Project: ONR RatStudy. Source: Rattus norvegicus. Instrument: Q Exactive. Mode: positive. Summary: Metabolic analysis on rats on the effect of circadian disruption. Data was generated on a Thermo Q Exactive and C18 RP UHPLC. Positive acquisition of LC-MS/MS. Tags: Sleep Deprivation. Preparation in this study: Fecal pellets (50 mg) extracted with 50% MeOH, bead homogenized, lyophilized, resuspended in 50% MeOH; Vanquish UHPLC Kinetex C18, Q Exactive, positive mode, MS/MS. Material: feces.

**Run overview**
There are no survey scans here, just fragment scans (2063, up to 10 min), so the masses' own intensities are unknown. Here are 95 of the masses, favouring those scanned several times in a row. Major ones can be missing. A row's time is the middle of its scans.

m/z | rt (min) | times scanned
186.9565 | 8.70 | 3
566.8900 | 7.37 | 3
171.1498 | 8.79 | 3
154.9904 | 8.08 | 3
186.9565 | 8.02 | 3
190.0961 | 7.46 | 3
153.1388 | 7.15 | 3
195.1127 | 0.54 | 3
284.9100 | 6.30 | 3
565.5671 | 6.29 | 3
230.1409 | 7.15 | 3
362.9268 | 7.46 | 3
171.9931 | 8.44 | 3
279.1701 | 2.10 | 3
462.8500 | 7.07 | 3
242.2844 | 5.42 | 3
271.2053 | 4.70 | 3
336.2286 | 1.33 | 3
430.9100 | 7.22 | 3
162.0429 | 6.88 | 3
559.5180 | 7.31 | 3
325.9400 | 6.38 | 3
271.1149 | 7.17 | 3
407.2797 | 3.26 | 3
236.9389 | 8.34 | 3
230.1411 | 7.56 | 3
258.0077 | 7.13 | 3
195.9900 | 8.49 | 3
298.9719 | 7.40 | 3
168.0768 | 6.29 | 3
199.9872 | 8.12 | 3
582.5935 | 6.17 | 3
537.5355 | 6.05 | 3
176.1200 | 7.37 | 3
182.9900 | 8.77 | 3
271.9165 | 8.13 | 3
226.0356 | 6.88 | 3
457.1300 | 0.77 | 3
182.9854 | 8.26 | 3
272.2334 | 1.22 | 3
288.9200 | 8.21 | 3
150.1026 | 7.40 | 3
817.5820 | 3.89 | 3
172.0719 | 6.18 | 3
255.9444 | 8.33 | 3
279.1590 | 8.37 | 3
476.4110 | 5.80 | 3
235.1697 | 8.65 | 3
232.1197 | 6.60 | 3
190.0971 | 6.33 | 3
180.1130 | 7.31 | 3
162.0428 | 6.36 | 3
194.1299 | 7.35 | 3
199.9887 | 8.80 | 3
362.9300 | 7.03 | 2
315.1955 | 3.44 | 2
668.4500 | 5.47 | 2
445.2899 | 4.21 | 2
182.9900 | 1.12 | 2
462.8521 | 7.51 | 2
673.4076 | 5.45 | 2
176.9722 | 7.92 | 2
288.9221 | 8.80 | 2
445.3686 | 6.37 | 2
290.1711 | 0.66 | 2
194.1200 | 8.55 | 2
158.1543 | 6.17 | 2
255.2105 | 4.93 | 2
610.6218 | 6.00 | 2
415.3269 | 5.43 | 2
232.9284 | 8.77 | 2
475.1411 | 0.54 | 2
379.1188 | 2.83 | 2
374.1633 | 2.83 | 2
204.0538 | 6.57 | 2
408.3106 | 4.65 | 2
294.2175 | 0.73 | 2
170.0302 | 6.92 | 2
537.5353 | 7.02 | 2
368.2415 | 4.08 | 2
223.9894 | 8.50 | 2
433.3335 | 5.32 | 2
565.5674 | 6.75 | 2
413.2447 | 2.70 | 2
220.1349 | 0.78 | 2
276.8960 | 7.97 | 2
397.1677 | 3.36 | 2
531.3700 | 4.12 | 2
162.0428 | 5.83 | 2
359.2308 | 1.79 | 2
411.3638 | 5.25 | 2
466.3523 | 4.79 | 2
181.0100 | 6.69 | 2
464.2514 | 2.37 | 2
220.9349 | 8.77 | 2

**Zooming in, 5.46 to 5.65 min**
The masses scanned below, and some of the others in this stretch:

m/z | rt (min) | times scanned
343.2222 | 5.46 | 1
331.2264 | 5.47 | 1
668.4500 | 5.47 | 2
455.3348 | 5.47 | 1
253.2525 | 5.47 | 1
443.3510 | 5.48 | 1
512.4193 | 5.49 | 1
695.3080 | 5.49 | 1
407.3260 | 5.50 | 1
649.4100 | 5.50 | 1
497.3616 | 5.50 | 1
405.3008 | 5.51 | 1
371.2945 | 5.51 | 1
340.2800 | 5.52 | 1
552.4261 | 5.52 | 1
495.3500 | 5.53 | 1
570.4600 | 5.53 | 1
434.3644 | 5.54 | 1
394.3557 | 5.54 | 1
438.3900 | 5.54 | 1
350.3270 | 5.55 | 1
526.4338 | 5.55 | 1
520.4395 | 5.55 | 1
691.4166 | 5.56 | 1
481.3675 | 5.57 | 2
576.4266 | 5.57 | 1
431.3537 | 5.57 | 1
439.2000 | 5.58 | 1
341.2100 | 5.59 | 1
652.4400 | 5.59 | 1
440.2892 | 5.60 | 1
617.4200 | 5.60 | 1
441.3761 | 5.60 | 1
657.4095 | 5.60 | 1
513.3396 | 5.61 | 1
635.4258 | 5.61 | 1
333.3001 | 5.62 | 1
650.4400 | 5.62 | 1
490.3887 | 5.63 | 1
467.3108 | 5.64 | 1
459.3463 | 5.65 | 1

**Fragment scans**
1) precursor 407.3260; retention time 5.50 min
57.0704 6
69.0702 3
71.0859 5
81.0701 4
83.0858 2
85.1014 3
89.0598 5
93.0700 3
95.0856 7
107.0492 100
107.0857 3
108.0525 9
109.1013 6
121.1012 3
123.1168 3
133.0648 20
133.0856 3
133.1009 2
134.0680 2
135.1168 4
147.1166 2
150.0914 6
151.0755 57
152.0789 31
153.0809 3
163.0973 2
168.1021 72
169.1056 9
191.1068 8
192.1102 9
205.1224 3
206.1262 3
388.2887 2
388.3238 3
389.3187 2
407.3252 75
Ranked ion formulas (unconfirmed): C24H43N2O3+, score 0.88. If right, neutral C24H42N2O3, [M+H]+. If C24H43N2O3+: fragment formulas: 191.1068 C12H15O2+, 168.1021 C9H14NO2+, 151.0755 C9H11O2+, 150.0914 C9H12NO+, 133.0648 C9H9O+, 109.1013 C8H13+, 107.0492 C7H7O+, 95.0856 C7H11+, 81.0701 C6H9+, 71.0859 C5H11+, 57.0704 C4H9+. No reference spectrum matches.

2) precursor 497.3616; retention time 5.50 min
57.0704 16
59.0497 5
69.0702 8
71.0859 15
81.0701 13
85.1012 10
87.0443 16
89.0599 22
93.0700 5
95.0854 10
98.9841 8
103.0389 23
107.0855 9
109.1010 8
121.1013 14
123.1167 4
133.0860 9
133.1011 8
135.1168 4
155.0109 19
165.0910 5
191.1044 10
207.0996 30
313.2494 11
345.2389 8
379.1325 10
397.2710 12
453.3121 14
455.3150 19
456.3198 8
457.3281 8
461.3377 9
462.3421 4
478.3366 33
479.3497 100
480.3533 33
Ion C30H50NaO4+, likely [M+Na]+ of C30H50O4; structure open.
Assigned peaks: 57.0704: C4H9+; 59.0497: C3H7O+; 69.0702: C5H9+; 71.0859: C5H11+; 81.0701: C6H9+; 85.1012: C6H13+; 87.0443: C4H7O2+; 93.0700: C7H9+; 95.0854: C7H11+; 103.0389: C4H7O3+; 107.0855: C8H11+; 109.1010: C8H13+; 121.1013: C9H13+; 123.1167: C9H15+; 133.1011: C10H13+; 135.1168: C10H15+; 165.0910: C10H13O2+; 191.1044: C10H16NaO2+; 207.0996: C10H16NaO3+; 313.2494: C20H34NaO+; 345.2389: C20H34NaO3+; 397.2710: C24H38NaO3+; 455.3150: C27H44NaO4+ (loss of C3H6); 457.3281: C27H46NaO4+ (loss of C3H4); 479.3497: C30H48NaO3+ (loss of H2O)

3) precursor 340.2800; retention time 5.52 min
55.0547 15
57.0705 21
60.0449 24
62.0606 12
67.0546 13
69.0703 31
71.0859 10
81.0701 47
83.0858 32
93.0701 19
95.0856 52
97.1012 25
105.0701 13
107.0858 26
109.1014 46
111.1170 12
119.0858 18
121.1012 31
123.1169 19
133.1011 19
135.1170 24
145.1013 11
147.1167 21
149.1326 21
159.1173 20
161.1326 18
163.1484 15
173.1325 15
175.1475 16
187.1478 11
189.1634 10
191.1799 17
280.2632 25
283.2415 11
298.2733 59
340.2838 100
By mass alone: 163.1484 C12H19+, 149.1326 C11H17+, 135.1170 C10H15+, 133.1011 C10H13+, 123.1169 C9H15+, 121.1012 C9H13+, 119.0858 C9H11+, 111.1170 C8H15+, 109.1014 C8H13+, 107.0858 C8H11+, 105.0701 C8H9+, 97.1012 C7H13+, 95.0856 C7H11+, 93.0701 C7H9+, 83.0858 C6H11+, 81.0701 C6H9+, 71.0859 C5H11+, 69.0703 C5H9+, 67.0546 C5H7+, 62.0606 C2H8NO+, 60.0449 C2H6NO+, 57.0705 C4H9+, 55.0547 C4H7+. Formula: undetermined. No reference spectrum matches.

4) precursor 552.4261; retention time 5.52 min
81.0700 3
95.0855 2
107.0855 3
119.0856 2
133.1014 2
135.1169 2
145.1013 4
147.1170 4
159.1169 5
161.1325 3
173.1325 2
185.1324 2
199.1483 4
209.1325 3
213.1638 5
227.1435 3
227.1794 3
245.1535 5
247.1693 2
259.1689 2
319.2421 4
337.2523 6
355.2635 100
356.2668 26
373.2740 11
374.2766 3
Ion formula C32H58NO6+; adduct and structure open. Much of the strong signal is not assigned to this ion.

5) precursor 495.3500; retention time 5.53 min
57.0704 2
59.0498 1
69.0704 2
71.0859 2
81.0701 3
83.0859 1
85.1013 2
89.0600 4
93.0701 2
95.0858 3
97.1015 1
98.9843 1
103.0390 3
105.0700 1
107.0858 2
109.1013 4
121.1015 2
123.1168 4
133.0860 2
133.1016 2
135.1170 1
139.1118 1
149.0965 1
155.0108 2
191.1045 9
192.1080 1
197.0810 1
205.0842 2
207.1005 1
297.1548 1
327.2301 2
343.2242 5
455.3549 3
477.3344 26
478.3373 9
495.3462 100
By mass alone: 135.1170 C10H15+, 133.1016 C10H13+, 123.1168 C9H15+, 121.1015 C9H13+, 109.1013 C8H13+, 107.0858 C8H11+, 103.0390 C4H7O3+, 95.0858 C7H11+, 93.0701 C7H9+, 89.0600 C4H9O2+, 85.1013 C6H13+, 81.0701 C6H9+, 71.0859 C5H11+, 69.0704 C5H9+, 57.0704 C4H9+. Often a marker: 89.0600 (polyethylene glycol unit); isomers are possible. Formula: undetermined. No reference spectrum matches.

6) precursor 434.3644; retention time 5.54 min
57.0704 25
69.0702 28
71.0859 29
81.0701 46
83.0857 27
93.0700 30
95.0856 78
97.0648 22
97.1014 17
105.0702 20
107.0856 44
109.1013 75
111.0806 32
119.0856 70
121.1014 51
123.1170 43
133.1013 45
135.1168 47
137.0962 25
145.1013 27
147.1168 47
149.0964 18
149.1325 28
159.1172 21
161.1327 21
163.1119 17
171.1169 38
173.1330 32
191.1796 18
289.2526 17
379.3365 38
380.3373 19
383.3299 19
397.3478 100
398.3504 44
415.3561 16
Best ion formula, uncertain: C27H48NO3+.
Assigned peaks: 57.0704: C4H9+; 69.0702: C5H9+; 71.0859: C5H11+; 81.0701: C6H9+; 83.0857: C6H11+; 93.0700: C7H9+; 95.0856: C7H11+; 97.0648: C6H9O+; 97.1014: C7H13+; 105.0702: C8H9+; 107.0856: C8H11+; 109.1013: C8H13+; 111.0806: C7H11O+; 119.0856: C9H11+; 121.1014: C9H13+; 123.1170: C9H15+; 133.1013: C10H13+; 135.1168: C10H15+; 137.0962: C9H13O+; 145.1013: C11H13+; 147.1168: C11H15+; 149.0964: C10H13O+; 149.1325: C11H17+; 159.1172: C12H15+; 161.1327: C12H17+; 163.1119: C11H15O+; 171.1169: C13H15+; 173.1330: C13H17+; 191.1796: C14H23+; 289.2526: C20H33O+
Ranked candidates for C27H44O3 [M+NH4]+: Calcitriol, C=C1C(=CC=C2CCCC3(C)C2CCC3C(C)CCCC(C)(C)O)CC(O)CC1O: 0.46; Secalciferol, C=C1CCC(O)CC1=CC=C1CCCC2(C)C1CCC2C(C)CCC(O)C(C)(C)O: 0.06; none of these: 0.48

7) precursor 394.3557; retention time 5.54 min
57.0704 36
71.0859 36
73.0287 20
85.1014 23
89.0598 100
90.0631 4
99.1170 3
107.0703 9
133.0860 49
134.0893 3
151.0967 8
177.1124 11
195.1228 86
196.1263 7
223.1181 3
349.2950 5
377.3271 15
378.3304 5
Ion C21H48NO5+, likely [M+NH4]+ of C21H44O5; structure open.
Assigned peaks: 57.0704: C4H9+; 71.0859: C5H11+; 73.0287: C3H5O2+; 85.1014: C6H13+; 107.0703: C4H11O3+; 151.0967: C6H15O4+; 195.1228: C8H19O5+; 349.2950: C19H41O5+ (loss of C2H7N); 377.3271: C21H45O5+ (loss of NH3)

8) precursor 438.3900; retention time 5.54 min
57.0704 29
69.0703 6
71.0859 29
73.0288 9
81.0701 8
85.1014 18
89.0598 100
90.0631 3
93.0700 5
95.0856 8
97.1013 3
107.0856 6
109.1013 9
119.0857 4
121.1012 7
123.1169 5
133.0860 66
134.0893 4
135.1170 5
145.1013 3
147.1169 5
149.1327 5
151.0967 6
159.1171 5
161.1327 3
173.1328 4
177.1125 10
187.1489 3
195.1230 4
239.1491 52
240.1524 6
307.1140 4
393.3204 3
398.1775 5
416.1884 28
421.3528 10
By mass alone: 159.1171 C12H15+, 149.1327 C11H17+, 147.1169 C11H15+, 123.1169 C9H15+, 121.1012 C9H13+, 109.1013 C8H13+, 107.0856 C8H11+, 95.0856 C7H11+, 93.0700 C7H9+, 89.0598 C4H9O2+, 85.1014 C6H13+, 81.0701 C6H9+, 73.0288 C3H5O2+, 71.0859 C5H11+, 69.0703 C5H9+, 57.0704 C4H9+. Often a marker: 89.0598 (polyethylene glycol unit); isomers are possible. Formula: undetermined. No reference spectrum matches.

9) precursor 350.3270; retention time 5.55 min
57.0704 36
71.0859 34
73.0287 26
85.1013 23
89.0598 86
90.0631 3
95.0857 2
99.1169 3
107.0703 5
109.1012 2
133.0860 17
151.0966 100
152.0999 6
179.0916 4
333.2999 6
[M+NH4]+ of C19H40O4; a weak lead is 2-[2-(2-tridecoxyethoxy)ethoxy]ethanol, CCCCCCCCCCCCCOCCOCCOCCO or something close to it.
Assigned peaks: 57.0704: C4H9+; 71.0859: C5H11+; 73.0287: C3H5O2+; 85.1013: C6H13+; 107.0703: C4H11O3+; 151.0966: C6H15O4+; 333.2999: C19H41O4+ (loss of NH3)

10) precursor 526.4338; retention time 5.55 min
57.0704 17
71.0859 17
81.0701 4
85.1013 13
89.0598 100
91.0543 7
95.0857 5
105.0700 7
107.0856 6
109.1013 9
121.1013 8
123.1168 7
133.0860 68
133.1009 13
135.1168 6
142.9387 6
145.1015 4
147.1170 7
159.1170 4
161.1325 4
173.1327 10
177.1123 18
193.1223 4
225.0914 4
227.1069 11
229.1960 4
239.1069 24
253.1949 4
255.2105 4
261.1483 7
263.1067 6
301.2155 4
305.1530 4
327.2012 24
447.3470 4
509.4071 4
Ion C27H60NO8+, likely [M+NH4]+ of C27H56O8; structure open. A better scan would help confirm this.
Assigned peaks: 57.0704: C4H9+; 71.0859: C5H11+; 81.0701: C6H9+; 85.1013: C6H13+; 91.0543: C7H7+; 95.0857: C7H11+; 105.0700: C8H9+; 107.0856: C8H11+; 109.1013: C8H13+; 121.1013: C9H13+; 123.1168: C9H15+; 133.1009: C10H13+; 135.1168: C10H15+; 145.1015: C11H13+; 147.1170: C11H15+; 159.1170: C12H15+; 161.1325: C12H17+; 173.1327: C13H17+; 193.1223: C12H17O2+; 229.1960: C17H25+; 253.1949: C19H25+; 255.2105: C19H27+; 327.2012: C14H31O8+; 509.4071: C27H57O8+ (loss of NH3)
Ranked candidates for C27H56O8 [M+NH4]+: CCCCCCCCCCCCCOCCOCCOCCOCCOCCOCCOCCO: 0.15; CCCCCCCCCCCC(C)OCCOCCOCCOCCOCCOCCOCCO (in silico): 0.08; none of these: 0.77

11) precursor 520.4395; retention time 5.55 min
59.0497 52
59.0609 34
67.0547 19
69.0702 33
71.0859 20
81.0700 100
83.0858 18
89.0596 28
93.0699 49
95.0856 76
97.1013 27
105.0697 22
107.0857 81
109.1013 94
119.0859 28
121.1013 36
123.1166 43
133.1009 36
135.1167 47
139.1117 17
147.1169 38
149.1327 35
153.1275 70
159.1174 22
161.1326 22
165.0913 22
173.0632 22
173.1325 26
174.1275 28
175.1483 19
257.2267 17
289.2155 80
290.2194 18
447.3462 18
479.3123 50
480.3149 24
By mass alone: 173.1325 C13H17+, 161.1326 C12H17+, 159.1174 C12H15+, 149.1327 C11H17+, 147.1169 C11H15+, 135.1167 C10H15+, 133.1009 C10H13+, 123.1166 C9H15+, 121.1013 C9H13+, 119.0859 C9H11+, 109.1013 C8H13+, 107.0857 C8H11+, 105.0697 C8H9+, 97.1013 C7H13+, 95.0856 C7H11+, 93.0699 C7H9+, 89.0596 C4H9O2+, 83.0858 C6H11+, 81.0700 C6H9+, 71.0859 C5H11+, 69.0702 C5H9+, 67.0547 C5H7+, 59.0609 C2H7N2+, 59.0497 C3H7O+. Often a marker: 89.0596 (polyethylene glycol unit); isomers are possible. Ranked ion formulas (unconfirmed): C32H58NO4+, score 0.25; C29H62NO4S+, score 0.20. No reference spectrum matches.

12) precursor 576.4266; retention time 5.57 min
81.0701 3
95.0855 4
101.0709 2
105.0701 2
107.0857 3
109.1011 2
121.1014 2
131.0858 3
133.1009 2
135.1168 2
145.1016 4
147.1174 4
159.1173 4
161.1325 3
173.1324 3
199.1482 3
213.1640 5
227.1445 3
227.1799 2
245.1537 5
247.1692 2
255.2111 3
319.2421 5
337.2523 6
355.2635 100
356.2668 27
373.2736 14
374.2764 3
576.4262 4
Best ion formula, uncertain: C34H58NO6+.
Assigned peaks: 147.1174: C11H15+; 213.1640: C16H21+; 245.1537: C16H21O2+; 355.2635: C24H35O2+; 373.2736: C24H37O3+; 576.4262: precursor

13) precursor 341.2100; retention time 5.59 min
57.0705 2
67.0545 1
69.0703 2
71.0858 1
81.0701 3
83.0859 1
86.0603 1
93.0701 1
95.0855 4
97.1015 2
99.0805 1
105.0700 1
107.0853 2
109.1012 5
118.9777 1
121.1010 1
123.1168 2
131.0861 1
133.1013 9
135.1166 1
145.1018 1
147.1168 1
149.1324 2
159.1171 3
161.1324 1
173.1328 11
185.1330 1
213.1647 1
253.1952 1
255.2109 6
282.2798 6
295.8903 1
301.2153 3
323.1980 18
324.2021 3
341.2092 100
Best ion formula, uncertain: C22H29O3+.
Assigned peaks: 57.0705: C4H9+; 67.0545: C5H7+; 69.0703: C5H9+; 71.0858: C5H11+; 81.0701: C6H9+; 83.0859: C6H11+; 93.0701: C7H9+; 95.0855: C7H11+; 97.1015: C7H13+; 107.0853: C8H11+; 109.1012: C8H13+; 121.1010: C9H13+; 123.1168: C9H15+; 131.0861: C10H11+; 133.1013: C10H13+; 135.1166: C10H15+; 145.1018: C11H13+; 147.1168: C11H15+; 149.1324: C11H17+; 159.1171: C12H15+; 161.1324: C12H17+; 173.1328: C13H17+; 185.1330: C14H17+; 213.1647: C16H21+; 253.1952: C19H25+ (loss of C3H4O3); 255.2109: C19H27+ (loss of C3H2O3); 341.2092: precursor

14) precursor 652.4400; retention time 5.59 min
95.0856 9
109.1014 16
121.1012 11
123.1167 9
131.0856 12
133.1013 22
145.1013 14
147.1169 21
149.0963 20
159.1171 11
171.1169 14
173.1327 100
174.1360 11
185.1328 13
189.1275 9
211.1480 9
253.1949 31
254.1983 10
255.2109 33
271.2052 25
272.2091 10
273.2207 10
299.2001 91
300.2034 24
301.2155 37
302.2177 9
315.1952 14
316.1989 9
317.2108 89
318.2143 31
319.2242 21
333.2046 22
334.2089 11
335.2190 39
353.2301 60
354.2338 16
By mass alone: 173.1327 C13H17+, 171.1169 C13H15+, 159.1171 C12H15+, 147.1169 C11H15+, 145.1013 C11H13+, 133.1013 C10H13+, 131.0856 C10H11+, 123.1167 C9H15+, 121.1012 C9H13+, 109.1014 C8H13+, 95.0856 C7H11+. Formula: undetermined. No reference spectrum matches.

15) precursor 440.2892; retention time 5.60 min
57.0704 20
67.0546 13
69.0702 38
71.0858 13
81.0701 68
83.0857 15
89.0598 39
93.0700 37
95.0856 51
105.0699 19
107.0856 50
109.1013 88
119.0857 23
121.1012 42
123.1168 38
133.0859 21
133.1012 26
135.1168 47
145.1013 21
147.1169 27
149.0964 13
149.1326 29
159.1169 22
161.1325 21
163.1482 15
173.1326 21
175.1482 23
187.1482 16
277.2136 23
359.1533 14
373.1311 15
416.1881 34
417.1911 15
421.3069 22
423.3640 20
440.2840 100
By mass alone: 173.1326 C13H17+, 163.1482 C12H19+, 161.1325 C12H17+, 159.1169 C12H15+, 149.1326 C11H17+, 147.1169 C11H15+, 145.1013 C11H13+, 135.1168 C10H15+, 133.1012 C10H13+, 123.1168 C9H15+, 121.1012 C9H13+, 119.0857 C9H11+, 109.1013 C8H13+, 107.0856 C8H11+, 105.0699 C8H9+, 95.0856 C7H11+, 93.0700 C7H9+, 89.0598 C4H9O2+, 83.0857 C6H11+, 81.0701 C6H9+, 71.0858 C5H11+, 69.0702 C5H9+, 67.0546 C5H7+, 57.0704 C4H9+. Often a marker: 89.0598 (polyethylene glycol unit); isomers are possible. Formula: undetermined. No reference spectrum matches.

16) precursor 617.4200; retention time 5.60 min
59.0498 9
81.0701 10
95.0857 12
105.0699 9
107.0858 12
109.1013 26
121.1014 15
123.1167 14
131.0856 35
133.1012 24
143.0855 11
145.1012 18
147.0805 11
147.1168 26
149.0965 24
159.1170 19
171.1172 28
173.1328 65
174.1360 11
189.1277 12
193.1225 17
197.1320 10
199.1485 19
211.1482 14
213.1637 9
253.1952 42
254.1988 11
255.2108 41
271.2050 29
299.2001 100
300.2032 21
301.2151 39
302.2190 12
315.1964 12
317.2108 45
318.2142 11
Best ion formula, uncertain: C40H57O5+. This ion alone may not settle the call.
Assigned peaks: 59.0498: C3H7O+; 81.0701: C6H9+; 95.0857: C7H11+; 105.0699: C8H9+; 107.0858: C8H11+; 109.1013: C8H13+; 121.1014: C9H13+; 123.1167: C9H15+; 131.0856: C10H11+; 133.1012: C10H13+; 143.0855: C11H11+; 145.1012: C11H13+; 147.0805: C10H11O+; 147.1168: C11H15+; 149.0965: C10H13O+; 159.1170: C12H15+; 171.1172: C13H15+; 173.1328: C13H17+; 189.1277: C13H17O+; 193.1225: C12H17O2+; 197.1320: C15H17+; 199.1485: C15H19+; 211.1482: C16H19+; 213.1637: C16H21+; 253.1952: C19H25+; 255.2108: C19H27+; 271.2050: C19H27O+; 299.2001: C20H27O2+; 301.2151: C20H29O2+; 315.1964: C20H27O3+; 317.2108: C20H29O3+

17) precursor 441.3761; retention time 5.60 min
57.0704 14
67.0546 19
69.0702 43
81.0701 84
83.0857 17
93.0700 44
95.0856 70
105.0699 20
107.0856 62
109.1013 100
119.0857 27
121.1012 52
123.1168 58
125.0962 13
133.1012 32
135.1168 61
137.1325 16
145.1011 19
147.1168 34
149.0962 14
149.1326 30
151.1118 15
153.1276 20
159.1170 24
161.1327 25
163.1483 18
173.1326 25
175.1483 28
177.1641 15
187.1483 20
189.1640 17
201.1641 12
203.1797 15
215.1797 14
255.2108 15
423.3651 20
Ion formula C30H49O2+; adduct and structure open. A better scan would help confirm this.
Assigned peaks: 57.0704: C4H9+; 67.0546: C5H7+; 69.0702: C5H9+; 81.0701: C6H9+; 83.0857: C6H11+; 93.0700: C7H9+; 95.0856: C7H11+; 105.0699: C8H9+; 107.0856: C8H11+; 109.1013: C8H13+; 119.0857: C9H11+; 121.1012: C9H13+; 123.1168: C9H15+; 125.0962: C8H13O+; 133.1012: C10H13+; 135.1168: C10H15+; 137.1325: C10H17+; 145.1011: C11H13+; 147.1168: C11H15+; 149.0962: C10H13O+; 149.1326: C11H17+; 151.1118: C10H15O+; 153.1276: C10H17O+; 159.1170: C12H15+; 161.1327: C12H17+; 163.1483: C12H19+; 173.1326: C13H17+; 175.1483: C13H19+; 177.1641: C13H21+; 187.1483: C14H19+; 189.1640: C14H21+; 201.1641: C15H21+; 203.1797: C15H23+; 215.1797: C16H23+; 255.2108: C19H27+; 423.3651: C30H47O+ (loss of H2O)

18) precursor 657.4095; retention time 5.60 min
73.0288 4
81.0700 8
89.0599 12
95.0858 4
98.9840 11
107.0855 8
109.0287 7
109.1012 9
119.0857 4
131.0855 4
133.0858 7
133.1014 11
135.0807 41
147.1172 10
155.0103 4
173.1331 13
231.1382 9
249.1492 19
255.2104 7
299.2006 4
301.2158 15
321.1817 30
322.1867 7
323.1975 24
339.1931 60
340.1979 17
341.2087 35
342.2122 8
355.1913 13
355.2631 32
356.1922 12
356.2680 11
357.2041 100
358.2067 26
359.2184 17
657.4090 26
Best ion formula, uncertain: C40H58NaO6+. This ion alone may not settle the call.
Assigned peaks: 73.0288: C3H5O2+; 81.0700: C6H9+; 95.0858: C7H11+; 107.0855: C8H11+; 109.0287: C6H5O2+; 109.1012: C8H13+; 119.0857: C9H11+; 133.1014: C10H13+; 135.0807: C9H11O+; 147.1172: C11H15+; 173.1331: C13H17+; 231.1382: C15H19O2+; 249.1492: C15H21O3+; 321.1817: C20H26NaO2+; 323.1975: C20H28NaO2+; 339.1931: C20H28NaO3+; 341.2087: C20H30NaO3+; 355.1913: C22H27O4+; 359.2184: C20H32NaO4+; 657.4090: precursor

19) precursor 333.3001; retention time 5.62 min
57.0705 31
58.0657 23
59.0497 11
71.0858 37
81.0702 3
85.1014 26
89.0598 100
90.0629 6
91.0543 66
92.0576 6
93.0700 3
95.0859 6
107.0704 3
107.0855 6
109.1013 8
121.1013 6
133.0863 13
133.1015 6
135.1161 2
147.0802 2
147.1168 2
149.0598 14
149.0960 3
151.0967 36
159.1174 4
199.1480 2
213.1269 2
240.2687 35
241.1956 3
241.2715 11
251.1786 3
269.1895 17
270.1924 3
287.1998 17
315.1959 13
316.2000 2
Comes out with scan 9, and together they fit one molecule, C19H40O4, as [M+NH4]+ there and [M+H]+ here. [M+H]+ of C19H40O4; a weak lead is 2-[2-(2-tridecoxyethoxy)ethoxy]ethanol, CCCCCCCCCCCCCOCCOCCOCCO or something close to it.
Assigned peaks: 57.0705: C4H9+; 59.0497: C3H7O+; 71.0858: C5H11+; 85.1014: C6H13+; 91.0543: C7H7+; 95.0859: C7H11+; 107.0855: C8H11+; 109.1013: C8H13+; 121.1013: C9H13+; 133.1015: C10H13+; 151.0967: C6H15O4+

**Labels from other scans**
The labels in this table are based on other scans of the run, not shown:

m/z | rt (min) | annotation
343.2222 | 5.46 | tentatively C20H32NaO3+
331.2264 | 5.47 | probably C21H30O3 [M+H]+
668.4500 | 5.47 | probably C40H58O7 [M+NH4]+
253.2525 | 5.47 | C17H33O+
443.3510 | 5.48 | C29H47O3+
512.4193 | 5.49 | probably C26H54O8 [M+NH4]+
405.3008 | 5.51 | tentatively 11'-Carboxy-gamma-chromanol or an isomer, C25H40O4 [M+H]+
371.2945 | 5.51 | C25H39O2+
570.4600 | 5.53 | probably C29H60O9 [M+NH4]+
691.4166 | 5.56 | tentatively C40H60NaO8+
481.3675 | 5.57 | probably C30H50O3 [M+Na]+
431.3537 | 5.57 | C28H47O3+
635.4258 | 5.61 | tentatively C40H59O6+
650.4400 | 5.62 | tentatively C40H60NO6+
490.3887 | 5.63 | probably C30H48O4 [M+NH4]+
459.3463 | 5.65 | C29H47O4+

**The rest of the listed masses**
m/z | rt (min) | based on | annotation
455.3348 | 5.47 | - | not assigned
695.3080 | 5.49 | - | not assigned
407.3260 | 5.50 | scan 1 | not assigned
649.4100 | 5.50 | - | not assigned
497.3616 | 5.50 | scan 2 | probably C30H50O4 [M+Na]+
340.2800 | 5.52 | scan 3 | not assigned
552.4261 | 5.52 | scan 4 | probably C32H58NO6+ (the spectrum may be mixed)
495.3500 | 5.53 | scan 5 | not assigned
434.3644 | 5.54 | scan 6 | tentatively C27H48NO3+
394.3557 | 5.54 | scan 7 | probably C21H44O5 [M+NH4]+
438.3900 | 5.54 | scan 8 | not assigned
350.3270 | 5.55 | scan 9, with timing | probably [M+NH4]+ of the molecule that gives 333.3001 (tentatively 2-[2-(2-tridecoxyethoxy)ethoxy]ethanol or an isomer), usually a lab contaminant
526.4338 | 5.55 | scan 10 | probably C27H56O8 [M+NH4]+
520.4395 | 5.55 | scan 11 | not assigned
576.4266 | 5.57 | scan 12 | tentatively C34H58NO6+
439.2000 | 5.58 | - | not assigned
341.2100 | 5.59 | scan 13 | tentatively C22H29O3+
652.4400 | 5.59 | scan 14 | not assigned
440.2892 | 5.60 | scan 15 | not assigned
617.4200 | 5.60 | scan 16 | tentatively C40H57O5+
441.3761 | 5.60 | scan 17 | probably C30H49O2+
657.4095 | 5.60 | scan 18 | tentatively C40H58NaO6+
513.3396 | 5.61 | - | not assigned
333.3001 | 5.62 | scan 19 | tentatively 2-[2-(2-tridecoxyethoxy)ethoxy]ethanol or an isomer, C19H40O4 [M+H]+, usually a lab contaminant
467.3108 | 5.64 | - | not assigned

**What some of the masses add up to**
- At 5.62 min, 2 masses probably come from one molecule, tentatively 2-[2-(2-tridecoxyethoxy)ethoxy]ethanol or an isomer (C19H40O4), usually a lab contaminant: 333.3001 [M+H]+ and 350.3270 [M+NH4]+.